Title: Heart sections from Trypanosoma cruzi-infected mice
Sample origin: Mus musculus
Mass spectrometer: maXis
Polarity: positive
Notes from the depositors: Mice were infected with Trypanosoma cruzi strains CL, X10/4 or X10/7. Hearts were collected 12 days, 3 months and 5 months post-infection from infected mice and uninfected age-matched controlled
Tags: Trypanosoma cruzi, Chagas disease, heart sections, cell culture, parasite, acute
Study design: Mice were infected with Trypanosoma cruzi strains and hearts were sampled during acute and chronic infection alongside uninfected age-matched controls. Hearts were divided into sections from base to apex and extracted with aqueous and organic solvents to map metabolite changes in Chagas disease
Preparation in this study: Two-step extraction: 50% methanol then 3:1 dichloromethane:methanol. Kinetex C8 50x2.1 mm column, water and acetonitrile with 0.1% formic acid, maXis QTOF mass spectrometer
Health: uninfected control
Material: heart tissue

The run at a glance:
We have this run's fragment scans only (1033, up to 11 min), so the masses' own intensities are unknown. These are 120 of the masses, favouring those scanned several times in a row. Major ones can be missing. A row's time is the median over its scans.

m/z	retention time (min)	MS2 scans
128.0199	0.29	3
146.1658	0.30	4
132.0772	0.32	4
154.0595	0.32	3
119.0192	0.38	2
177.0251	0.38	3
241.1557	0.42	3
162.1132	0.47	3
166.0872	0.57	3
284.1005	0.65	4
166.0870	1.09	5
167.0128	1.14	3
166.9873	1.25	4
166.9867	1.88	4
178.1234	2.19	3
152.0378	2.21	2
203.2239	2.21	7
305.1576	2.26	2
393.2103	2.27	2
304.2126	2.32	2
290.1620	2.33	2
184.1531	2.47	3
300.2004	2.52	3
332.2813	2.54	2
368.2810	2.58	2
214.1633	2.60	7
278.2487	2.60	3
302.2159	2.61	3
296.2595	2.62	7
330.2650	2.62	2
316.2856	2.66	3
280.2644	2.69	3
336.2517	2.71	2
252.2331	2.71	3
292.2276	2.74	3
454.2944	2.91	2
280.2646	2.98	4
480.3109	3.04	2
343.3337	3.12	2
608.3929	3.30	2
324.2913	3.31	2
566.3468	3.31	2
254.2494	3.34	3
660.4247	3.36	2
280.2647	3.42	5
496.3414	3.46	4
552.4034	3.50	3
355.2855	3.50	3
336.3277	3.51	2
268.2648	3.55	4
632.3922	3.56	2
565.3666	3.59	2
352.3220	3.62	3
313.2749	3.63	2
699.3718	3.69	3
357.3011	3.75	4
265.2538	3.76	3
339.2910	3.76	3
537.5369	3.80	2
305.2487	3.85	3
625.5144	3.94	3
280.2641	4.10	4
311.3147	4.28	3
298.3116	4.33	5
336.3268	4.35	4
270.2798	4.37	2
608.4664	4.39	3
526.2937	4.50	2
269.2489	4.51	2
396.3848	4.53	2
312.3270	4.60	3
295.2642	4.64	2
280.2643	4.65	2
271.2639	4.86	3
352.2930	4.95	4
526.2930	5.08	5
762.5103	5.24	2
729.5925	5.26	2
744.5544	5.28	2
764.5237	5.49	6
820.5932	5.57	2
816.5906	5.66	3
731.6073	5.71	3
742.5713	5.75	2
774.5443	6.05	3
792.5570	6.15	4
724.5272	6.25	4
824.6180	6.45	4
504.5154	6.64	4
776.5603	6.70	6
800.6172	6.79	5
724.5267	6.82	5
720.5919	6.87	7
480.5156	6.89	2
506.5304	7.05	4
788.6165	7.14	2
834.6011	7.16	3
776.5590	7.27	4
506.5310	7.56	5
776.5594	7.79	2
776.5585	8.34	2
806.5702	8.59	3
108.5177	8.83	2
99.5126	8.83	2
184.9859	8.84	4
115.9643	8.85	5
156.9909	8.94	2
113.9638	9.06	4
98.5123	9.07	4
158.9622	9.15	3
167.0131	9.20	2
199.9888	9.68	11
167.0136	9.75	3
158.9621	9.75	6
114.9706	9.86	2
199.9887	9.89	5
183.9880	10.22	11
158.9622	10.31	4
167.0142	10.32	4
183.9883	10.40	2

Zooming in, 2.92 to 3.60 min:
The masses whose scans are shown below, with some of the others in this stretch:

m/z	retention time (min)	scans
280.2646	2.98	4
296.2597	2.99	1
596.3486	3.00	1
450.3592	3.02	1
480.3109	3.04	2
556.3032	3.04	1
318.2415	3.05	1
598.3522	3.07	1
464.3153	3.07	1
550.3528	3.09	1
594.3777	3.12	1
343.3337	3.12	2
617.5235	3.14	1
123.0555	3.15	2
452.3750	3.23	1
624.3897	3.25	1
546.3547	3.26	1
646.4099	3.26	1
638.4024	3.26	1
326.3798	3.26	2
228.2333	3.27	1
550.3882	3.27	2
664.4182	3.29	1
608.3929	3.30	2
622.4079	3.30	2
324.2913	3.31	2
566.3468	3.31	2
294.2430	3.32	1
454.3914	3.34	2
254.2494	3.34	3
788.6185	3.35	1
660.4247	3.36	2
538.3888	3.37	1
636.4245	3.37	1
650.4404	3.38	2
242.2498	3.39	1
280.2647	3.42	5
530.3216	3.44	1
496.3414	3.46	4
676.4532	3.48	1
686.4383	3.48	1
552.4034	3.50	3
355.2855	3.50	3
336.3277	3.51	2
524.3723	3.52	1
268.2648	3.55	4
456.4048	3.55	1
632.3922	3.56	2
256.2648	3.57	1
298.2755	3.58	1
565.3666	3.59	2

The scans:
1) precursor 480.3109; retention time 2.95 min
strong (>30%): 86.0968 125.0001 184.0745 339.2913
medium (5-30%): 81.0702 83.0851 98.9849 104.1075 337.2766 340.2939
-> Composition C23H47NO7P+; not identified further. Class: Glycerophospholipids.
Annotated peaks: m/z 81.0702 C6H9+ | m/z 83.0851 C6H11+ | m/z 86.0968 C5H12N+ | m/z 98.9849 H4O4P+ | m/z 104.1075 C5H14NO+ | m/z 337.2766 C21H37O3+ | m/z 339.2913 C21H39O3+

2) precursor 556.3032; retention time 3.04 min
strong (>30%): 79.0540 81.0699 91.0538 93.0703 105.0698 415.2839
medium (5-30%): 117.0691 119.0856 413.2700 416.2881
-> Composition C28H47NO8P+; not identified further.
Annotated peaks: m/z 79.0540 C6H7+ | m/z 81.0699 C6H9+ | m/z 91.0538 C7H7+ | m/z 93.0703 C7H9+ | m/z 105.0698 C8H9+ | m/z 117.0691 C9H9+ | m/z 119.0856 C9H11+ | m/z 415.2839 C26H39O4+

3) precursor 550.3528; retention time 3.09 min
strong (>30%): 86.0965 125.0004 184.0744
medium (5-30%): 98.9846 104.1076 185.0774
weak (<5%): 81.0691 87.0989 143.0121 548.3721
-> Composition C27H53NO8P+; not identified further. Class: Glycerophospholipids.
Annotated peaks: m/z 86.0965 C5H12N+ | m/z 98.9846 H4O4P+ | m/z 104.1076 C5H14NO+

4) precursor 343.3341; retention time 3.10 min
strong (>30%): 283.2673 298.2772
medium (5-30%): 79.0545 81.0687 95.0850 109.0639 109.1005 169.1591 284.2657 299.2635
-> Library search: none. No formula scored well. Neutral losses: C2H7N to 298.2772.

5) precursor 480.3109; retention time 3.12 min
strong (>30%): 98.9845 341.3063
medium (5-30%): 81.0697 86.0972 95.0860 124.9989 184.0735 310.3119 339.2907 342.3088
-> Tentative composition C23H47NO7P+. Class: Glycerophospholipids.
Annotated peaks: m/z 81.0697 C6H9+ | m/z 86.0972 C5H12N+ | m/z 95.0860 C7H11+ | m/z 98.9845 H4O4P+ | m/z 310.3119 C20H40NO+ | m/z 339.2907 C21H39O3+ | m/z 341.3063 C21H41O3+

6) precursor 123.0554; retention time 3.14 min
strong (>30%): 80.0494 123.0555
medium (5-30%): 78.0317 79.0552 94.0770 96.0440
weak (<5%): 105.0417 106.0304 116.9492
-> [M+H]+ of C6H6N2O, probably Nicotinamide, NC(=O)c1cccnc1.
Annotated peaks: m/z 80.0494 C5H6N+ | m/z 96.0440 C5H6NO+ | m/z 106.0304 C6H4NO+ | m/z 123.0555 precursor
Candidates for C6H6N2O [M+H]+, with the chance of each: Nicotinamide, NC(=O)c1cccnc1: 89% | other: 11%

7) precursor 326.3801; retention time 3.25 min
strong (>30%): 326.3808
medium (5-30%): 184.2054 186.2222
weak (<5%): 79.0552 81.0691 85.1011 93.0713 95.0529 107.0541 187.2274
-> Tentatively Didecyl-dimethylammonium, CCCCCCCCCC[N+](C)(C)CCCCCCCCCC or a related isomer (C22H48N, [M]+).
Annotated peaks: m/z 85.1011 C6H13+ | m/z 184.2054 C12H26N+ | m/z 186.2222 C12H28N+ | m/z 326.3808 precursor

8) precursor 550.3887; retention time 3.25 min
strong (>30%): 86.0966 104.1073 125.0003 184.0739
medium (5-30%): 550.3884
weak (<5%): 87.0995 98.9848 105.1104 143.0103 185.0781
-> Level 3: LPC 20:1 | C28H56NO7P | [M+H]+.
Annotated peaks: m/z 86.0966 C5H12N+ | m/z 104.1073 C5H14NO+ | m/z 550.3884 precursor

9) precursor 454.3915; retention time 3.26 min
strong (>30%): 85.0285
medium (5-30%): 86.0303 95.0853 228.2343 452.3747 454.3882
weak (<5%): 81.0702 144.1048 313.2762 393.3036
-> A weak lead: CAR 20:1, C27H52NO4, [M]+.
Annotated peaks: m/z 85.0285 C4H5O2+ | m/z 95.0853 C7H11+ | m/z 228.2343 C14H30NO+ | m/z 454.3882 precursor

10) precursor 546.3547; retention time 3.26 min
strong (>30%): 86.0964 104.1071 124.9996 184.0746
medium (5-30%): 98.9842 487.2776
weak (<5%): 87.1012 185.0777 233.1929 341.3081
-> Composition C26H54NNaO7P+; not identified further.
Annotated peaks: m/z 86.0964 C5H12N+ | m/z 104.1071 C5H14NO+ | m/z 487.2776 C23H45NaO7P+

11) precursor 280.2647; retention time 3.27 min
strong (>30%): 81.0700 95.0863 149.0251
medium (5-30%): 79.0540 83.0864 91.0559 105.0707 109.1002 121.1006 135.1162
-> Tentative composition C18H34NO+.
Annotated peaks: m/z 79.0540 C6H7+ | m/z 81.0700 C6H9+ | m/z 83.0864 C6H11+ | m/z 91.0559 C7H7+ | m/z 95.0863 C7H11+ | m/z 105.0707 C8H9+ | m/z 109.1002 C8H13+ | m/z 121.1006 C9H13+ | m/z 135.1162 C10H15+

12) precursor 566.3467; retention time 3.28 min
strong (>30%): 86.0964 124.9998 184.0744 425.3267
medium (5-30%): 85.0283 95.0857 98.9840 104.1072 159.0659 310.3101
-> Composition C27H53NO9P+; not identified further.
Annotated peaks: m/z 85.0283 C4H5O2+ | m/z 86.0964 C5H12N+ | m/z 95.0857 C7H11+ | m/z 98.9840 H4O4P+ | m/z 104.1072 C5H14NO+ | m/z 159.0659 C7H11O4+ | m/z 310.3101 C20H40NO+ | m/z 425.3267 C25H45O5+

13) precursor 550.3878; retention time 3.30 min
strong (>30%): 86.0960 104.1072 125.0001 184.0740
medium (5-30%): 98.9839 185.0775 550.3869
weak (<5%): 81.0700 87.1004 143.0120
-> Level 3: LPC 20:1 | C28H56NO7P | [M+H]+. The chain is known only by its carbons and double bonds.
Annotated peaks: m/z 86.0960 C5H12N+ | m/z 98.9839 H4O4P+ | m/z 104.1072 C5H14NO+ | m/z 550.3869 precursor

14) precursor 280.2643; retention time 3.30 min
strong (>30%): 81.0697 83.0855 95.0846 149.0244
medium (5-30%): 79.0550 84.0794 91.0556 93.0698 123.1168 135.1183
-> Tentative composition C18H34NO+.
Annotated peaks: m/z 79.0550 C6H7+ | m/z 81.0697 C6H9+ | m/z 83.0855 C6H11+ | m/z 84.0794 C5H10N+ | m/z 91.0556 C7H7+ | m/z 93.0698 C7H9+ | m/z 95.0846 C7H11+ | m/z 123.1168 C9H15+ | m/z 135.1183 C10H15+

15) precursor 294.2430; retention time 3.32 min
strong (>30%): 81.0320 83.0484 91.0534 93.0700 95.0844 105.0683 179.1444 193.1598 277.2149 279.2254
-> Composition C18H32NO2+; not identified further.
Annotated peaks: m/z 81.0320 C5H5O+ | m/z 83.0484 C5H7O+ | m/z 91.0534 C7H7+ | m/z 93.0700 C7H9+ | m/z 95.0844 C7H11+ | m/z 105.0683 C8H9+ | m/z 179.1444 C12H19O+ | m/z 193.1598 C13H21O+ | m/z 277.2149 C18H29O2+

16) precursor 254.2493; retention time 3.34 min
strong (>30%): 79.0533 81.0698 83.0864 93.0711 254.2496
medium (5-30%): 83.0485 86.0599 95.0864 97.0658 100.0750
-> Composition C16H32NO+; not identified further.
Annotated peaks: m/z 79.0533 C6H7+ | m/z 81.0698 C6H9+ | m/z 83.0485 C5H7O+ | m/z 83.0864 C6H11+ | m/z 86.0599 C4H8NO+ | m/z 93.0711 C7H9+ | m/z 95.0864 C7H11+ | m/z 97.0658 C6H9O+ | m/z 100.0750 C5H10NO+ | m/z 254.2496 precursor

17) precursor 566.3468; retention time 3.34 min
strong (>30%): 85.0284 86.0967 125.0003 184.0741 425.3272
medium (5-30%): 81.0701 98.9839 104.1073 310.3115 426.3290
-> Composition C27H53NO9P+; not identified further. Class: Glycerophospholipids.
Annotated peaks: m/z 81.0701 C6H9+ | m/z 85.0284 C4H5O2+ | m/z 86.0967 C5H12N+ | m/z 98.9839 H4O4P+ | m/z 104.1073 C5H14NO+ | m/z 310.3115 C20H40NO+ | m/z 425.3272 C25H45O5+

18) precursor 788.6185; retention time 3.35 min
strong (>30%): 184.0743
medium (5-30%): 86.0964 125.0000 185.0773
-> Fragments are those of a phosphatidylcholine. Mass fits PC 36:1, C44H86NO8P, as [M+H]+.
Annotated peaks: m/z 86.0964 C5H12N+

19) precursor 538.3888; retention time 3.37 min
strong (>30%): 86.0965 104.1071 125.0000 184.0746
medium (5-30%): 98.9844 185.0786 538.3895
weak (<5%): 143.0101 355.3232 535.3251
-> Lipid: LPC 19:0 (C27H56NO7P, [M+H]+).
Annotated peaks: m/z 86.0965 C5H12N+ | m/z 98.9844 H4O4P+ | m/z 104.1071 C5H14NO+ | m/z 538.3895 precursor

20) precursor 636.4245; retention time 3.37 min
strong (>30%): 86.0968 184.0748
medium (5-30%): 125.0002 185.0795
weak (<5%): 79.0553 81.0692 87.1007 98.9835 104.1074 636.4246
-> Composition C32H63NO9P+; not identified further. Class: Glycerophospholipids.
Annotated peaks: m/z 86.0968 C5H12N+ | m/z 636.4246 precursor

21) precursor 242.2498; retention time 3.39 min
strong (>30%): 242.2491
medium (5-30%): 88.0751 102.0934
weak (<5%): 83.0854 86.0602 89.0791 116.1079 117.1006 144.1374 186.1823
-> Likely formula C15H31NO ([M+H]+, ion C15H32NO+).
Annotated peaks: m/z 83.0854 C6H11+ | m/z 86.0602 C4H8NO+ | m/z 88.0751 C4H10NO+ | m/z 116.1079 C6H14NO+ | m/z 144.1374 C8H18NO+ | m/z 242.2491 precursor

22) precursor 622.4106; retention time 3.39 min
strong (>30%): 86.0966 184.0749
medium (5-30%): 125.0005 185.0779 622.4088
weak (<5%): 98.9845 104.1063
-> Likely formula C31H61NO9P ([M]+, ion C31H61NO9P+). Class: Glycerophospholipids.
Annotated peaks: m/z 86.0966 C5H12N+ | m/z 622.4088 precursor

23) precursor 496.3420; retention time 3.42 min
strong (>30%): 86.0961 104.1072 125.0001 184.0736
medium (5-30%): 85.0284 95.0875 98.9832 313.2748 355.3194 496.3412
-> Composition C24H51NO7P+; not identified further.
Annotated peaks: m/z 85.0284 C4H5O2+ | m/z 86.0961 C5H12N+ | m/z 98.9832 H4O4P+ | m/z 104.1072 C5H14NO+ | m/z 313.2748 C19H37O3+ | m/z 355.3194 C22H43O3+ | m/z 496.3412 precursor

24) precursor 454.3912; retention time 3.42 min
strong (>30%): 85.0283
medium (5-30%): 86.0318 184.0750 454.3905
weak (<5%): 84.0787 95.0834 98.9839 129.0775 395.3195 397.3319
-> [M+H]+ of CAR 20:1, C27H51NO4 (rule-based lipid annotation).
Annotated peaks: m/z 85.0283 C4H5O2+ | m/z 454.3905 precursor

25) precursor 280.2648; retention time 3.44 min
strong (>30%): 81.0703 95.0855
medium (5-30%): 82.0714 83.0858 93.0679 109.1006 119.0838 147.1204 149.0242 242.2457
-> Composition C18H34NO+; not identified further.
Annotated peaks: m/z 81.0703 C6H9+ | m/z 83.0858 C6H11+ | m/z 95.0855 C7H11+ | m/z 109.1006 C8H13+ | m/z 119.0838 C9H11+ | m/z 242.2457 C15H32NO+

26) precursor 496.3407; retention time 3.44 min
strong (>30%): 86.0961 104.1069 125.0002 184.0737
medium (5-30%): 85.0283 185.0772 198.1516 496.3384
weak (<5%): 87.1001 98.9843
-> Fragments are those of a lysophosphatidylcholine. Mass fits LPC 16:0, C24H50NO7P, as [M+H]+.
Annotated peaks: m/z 85.0283 C4H5O2+ | m/z 86.0961 C5H12N+ | m/z 98.9843 H4O4P+ | m/z 104.1069 C5H14NO+ | m/z 496.3384 precursor

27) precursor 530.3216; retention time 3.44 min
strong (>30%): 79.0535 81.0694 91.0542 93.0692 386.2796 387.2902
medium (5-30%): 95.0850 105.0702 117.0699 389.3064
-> Composition C27H49NO7P+; not identified further.
Annotated peaks: m/z 79.0535 C6H7+ | m/z 81.0694 C6H9+ | m/z 91.0542 C7H7+ | m/z 93.0692 C7H9+ | m/z 95.0850 C7H11+ | m/z 105.0702 C8H9+ | m/z 117.0699 C9H9+ | m/z 386.2796 C21H41NO3P+ | m/z 387.2902 C25H39O3+ | m/z 389.3064 C25H41O3+

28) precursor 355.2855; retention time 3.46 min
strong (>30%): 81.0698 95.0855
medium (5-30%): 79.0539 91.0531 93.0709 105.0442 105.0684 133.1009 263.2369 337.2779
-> Lipid MG 18:2 (C21H38O4, [M+H]+); chains and positions are not fixed.
Annotated peaks: m/z 79.0539 C6H7+ | m/z 81.0698 C6H9+ | m/z 91.0531 C7H7+ | m/z 93.0709 C7H9+ | m/z 95.0855 C7H11+ | m/z 105.0684 C8H9+ | m/z 133.1009 C10H13+ | m/z 263.2369 C18H31O+

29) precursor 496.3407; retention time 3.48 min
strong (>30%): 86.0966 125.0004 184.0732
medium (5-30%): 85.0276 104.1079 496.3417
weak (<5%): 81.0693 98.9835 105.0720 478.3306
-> Lipid: LPC 16:0 (C24H50NO7P, [M+H]+).
Annotated peaks: m/z 81.0693 C6H9+ | m/z 85.0276 C4H5O2+ | m/z 86.0966 C5H12N+ | m/z 98.9835 H4O4P+ | m/z 104.1079 C5H14NO+ | m/z 478.3306 C24H49NO6P+ | m/z 496.3417 precursor

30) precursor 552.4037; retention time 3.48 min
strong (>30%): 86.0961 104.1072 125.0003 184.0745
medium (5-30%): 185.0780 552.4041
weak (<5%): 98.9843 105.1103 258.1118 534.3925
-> [M+H]+ of LPC 20:0, C28H58NO7P (rule-based lipid annotation).
Annotated peaks: m/z 86.0961 C5H12N+ | m/z 104.1072 C5H14NO+ | m/z 552.4041 precursor

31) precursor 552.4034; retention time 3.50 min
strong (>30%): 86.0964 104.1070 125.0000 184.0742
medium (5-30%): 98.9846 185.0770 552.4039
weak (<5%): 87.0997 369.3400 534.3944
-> [M+H]+ of LPC 20:0, C28H58NO7P (rule-based lipid annotation).
Annotated peaks: m/z 86.0964 C5H12N+ | m/z 98.9846 H4O4P+ | m/z 104.1070 C5H14NO+ | m/z 552.4039 precursor

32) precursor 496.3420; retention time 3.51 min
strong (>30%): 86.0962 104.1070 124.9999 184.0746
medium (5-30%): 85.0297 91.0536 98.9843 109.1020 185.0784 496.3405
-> lysophosphatidylcholine; LPC 16:0; C24H50NO7P; [M+H]+. Branching and the place of the chain on the backbone are not determined.
Annotated peaks: m/z 85.0297 C4H5O2+ | m/z 86.0962 C5H12N+ | m/z 91.0536 C7H7+ | m/z 98.9843 H4O4P+ | m/z 104.1070 C5H14NO+ | m/z 109.1020 C8H13+ | m/z 496.3405 precursor

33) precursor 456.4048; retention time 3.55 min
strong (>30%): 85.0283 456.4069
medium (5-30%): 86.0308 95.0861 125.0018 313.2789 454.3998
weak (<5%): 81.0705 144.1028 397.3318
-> acylcarnitine; CAR 20:0; C27H53NO4; [M+H]+.
Annotated peaks: m/z 81.0705 C6H9+ | m/z 85.0283 C4H5O2+ | m/z 95.0861 C7H11+ | m/z 144.1028 C7H14NO2+ | m/z 397.3318 C24H45O4+

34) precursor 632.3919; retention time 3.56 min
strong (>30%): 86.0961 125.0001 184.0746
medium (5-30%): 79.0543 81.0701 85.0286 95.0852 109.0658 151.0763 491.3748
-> Composition C32H59NO9P+; not identified further.
Annotated peaks: m/z 79.0543 C6H7+ | m/z 81.0701 C6H9+ | m/z 85.0286 C4H5O2+ | m/z 86.0961 C5H12N+ | m/z 95.0852 C7H11+ | m/z 109.0658 C7H9O+ | m/z 151.0763 C9H11O2+ | m/z 491.3748 C30H51O5+

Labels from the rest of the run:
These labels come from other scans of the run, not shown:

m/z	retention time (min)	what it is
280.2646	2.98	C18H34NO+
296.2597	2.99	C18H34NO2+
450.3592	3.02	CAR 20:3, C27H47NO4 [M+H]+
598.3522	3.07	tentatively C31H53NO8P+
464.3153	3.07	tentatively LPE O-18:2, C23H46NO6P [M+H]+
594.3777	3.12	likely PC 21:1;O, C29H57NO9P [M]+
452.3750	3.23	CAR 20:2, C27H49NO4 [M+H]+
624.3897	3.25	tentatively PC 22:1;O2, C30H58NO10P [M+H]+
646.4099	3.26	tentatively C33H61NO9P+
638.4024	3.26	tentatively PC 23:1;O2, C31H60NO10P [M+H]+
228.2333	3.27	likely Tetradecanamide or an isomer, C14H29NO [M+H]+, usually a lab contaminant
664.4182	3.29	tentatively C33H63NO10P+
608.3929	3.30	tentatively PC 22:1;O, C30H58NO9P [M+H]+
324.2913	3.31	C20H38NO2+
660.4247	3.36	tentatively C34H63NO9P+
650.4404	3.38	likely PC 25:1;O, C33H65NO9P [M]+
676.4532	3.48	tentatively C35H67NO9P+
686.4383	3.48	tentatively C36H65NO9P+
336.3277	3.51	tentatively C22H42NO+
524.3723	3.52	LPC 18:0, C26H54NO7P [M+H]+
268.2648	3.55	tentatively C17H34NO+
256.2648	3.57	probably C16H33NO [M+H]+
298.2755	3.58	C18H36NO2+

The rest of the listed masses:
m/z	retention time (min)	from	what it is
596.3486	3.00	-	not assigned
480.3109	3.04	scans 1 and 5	C23H47NO7P+
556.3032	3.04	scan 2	C28H47NO8P+
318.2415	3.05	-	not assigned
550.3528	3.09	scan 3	C27H53NO8P+
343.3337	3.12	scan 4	not assigned
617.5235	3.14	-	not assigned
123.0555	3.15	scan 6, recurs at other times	likely Nicotinamide, C6H6N2O [M+H]+ (perhaps background, or a peak's tail)
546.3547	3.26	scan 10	C26H54NNaO7P+
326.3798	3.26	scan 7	tentatively Didecyl-dimethylammonium or an isomer, C22H48N [M]+, usually a lab contaminant
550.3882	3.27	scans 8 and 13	LPC 20:1, C28H56NO7P [M+H]+
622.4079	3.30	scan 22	probably C31H61NO9P [M]+
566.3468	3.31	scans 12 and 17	C27H53NO9P+
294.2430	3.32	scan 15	C18H32NO2+
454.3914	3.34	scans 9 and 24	CAR 20:1, C27H51NO4 [M+H]+
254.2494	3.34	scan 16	C16H32NO+
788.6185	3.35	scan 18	PC 36:1, C44H86NO8P [M+H]+
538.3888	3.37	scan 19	LPC 19:0, C27H56NO7P [M+H]+
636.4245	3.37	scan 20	C32H63NO9P+
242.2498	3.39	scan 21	probably C15H31NO [M+H]+
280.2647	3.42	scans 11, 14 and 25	tentatively C18H34NO+
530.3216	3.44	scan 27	C27H49NO7P+
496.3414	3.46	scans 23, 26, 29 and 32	LPC 16:0, C24H50NO7P [M+H]+
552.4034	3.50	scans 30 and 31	LPC 20:0, C28H58NO7P [M+H]+
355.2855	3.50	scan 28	MG 18:2, C21H38O4 [M+H]+
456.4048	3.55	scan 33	CAR 20:0, C27H53NO4 [M+H]+
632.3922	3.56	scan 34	C32H59NO9P+
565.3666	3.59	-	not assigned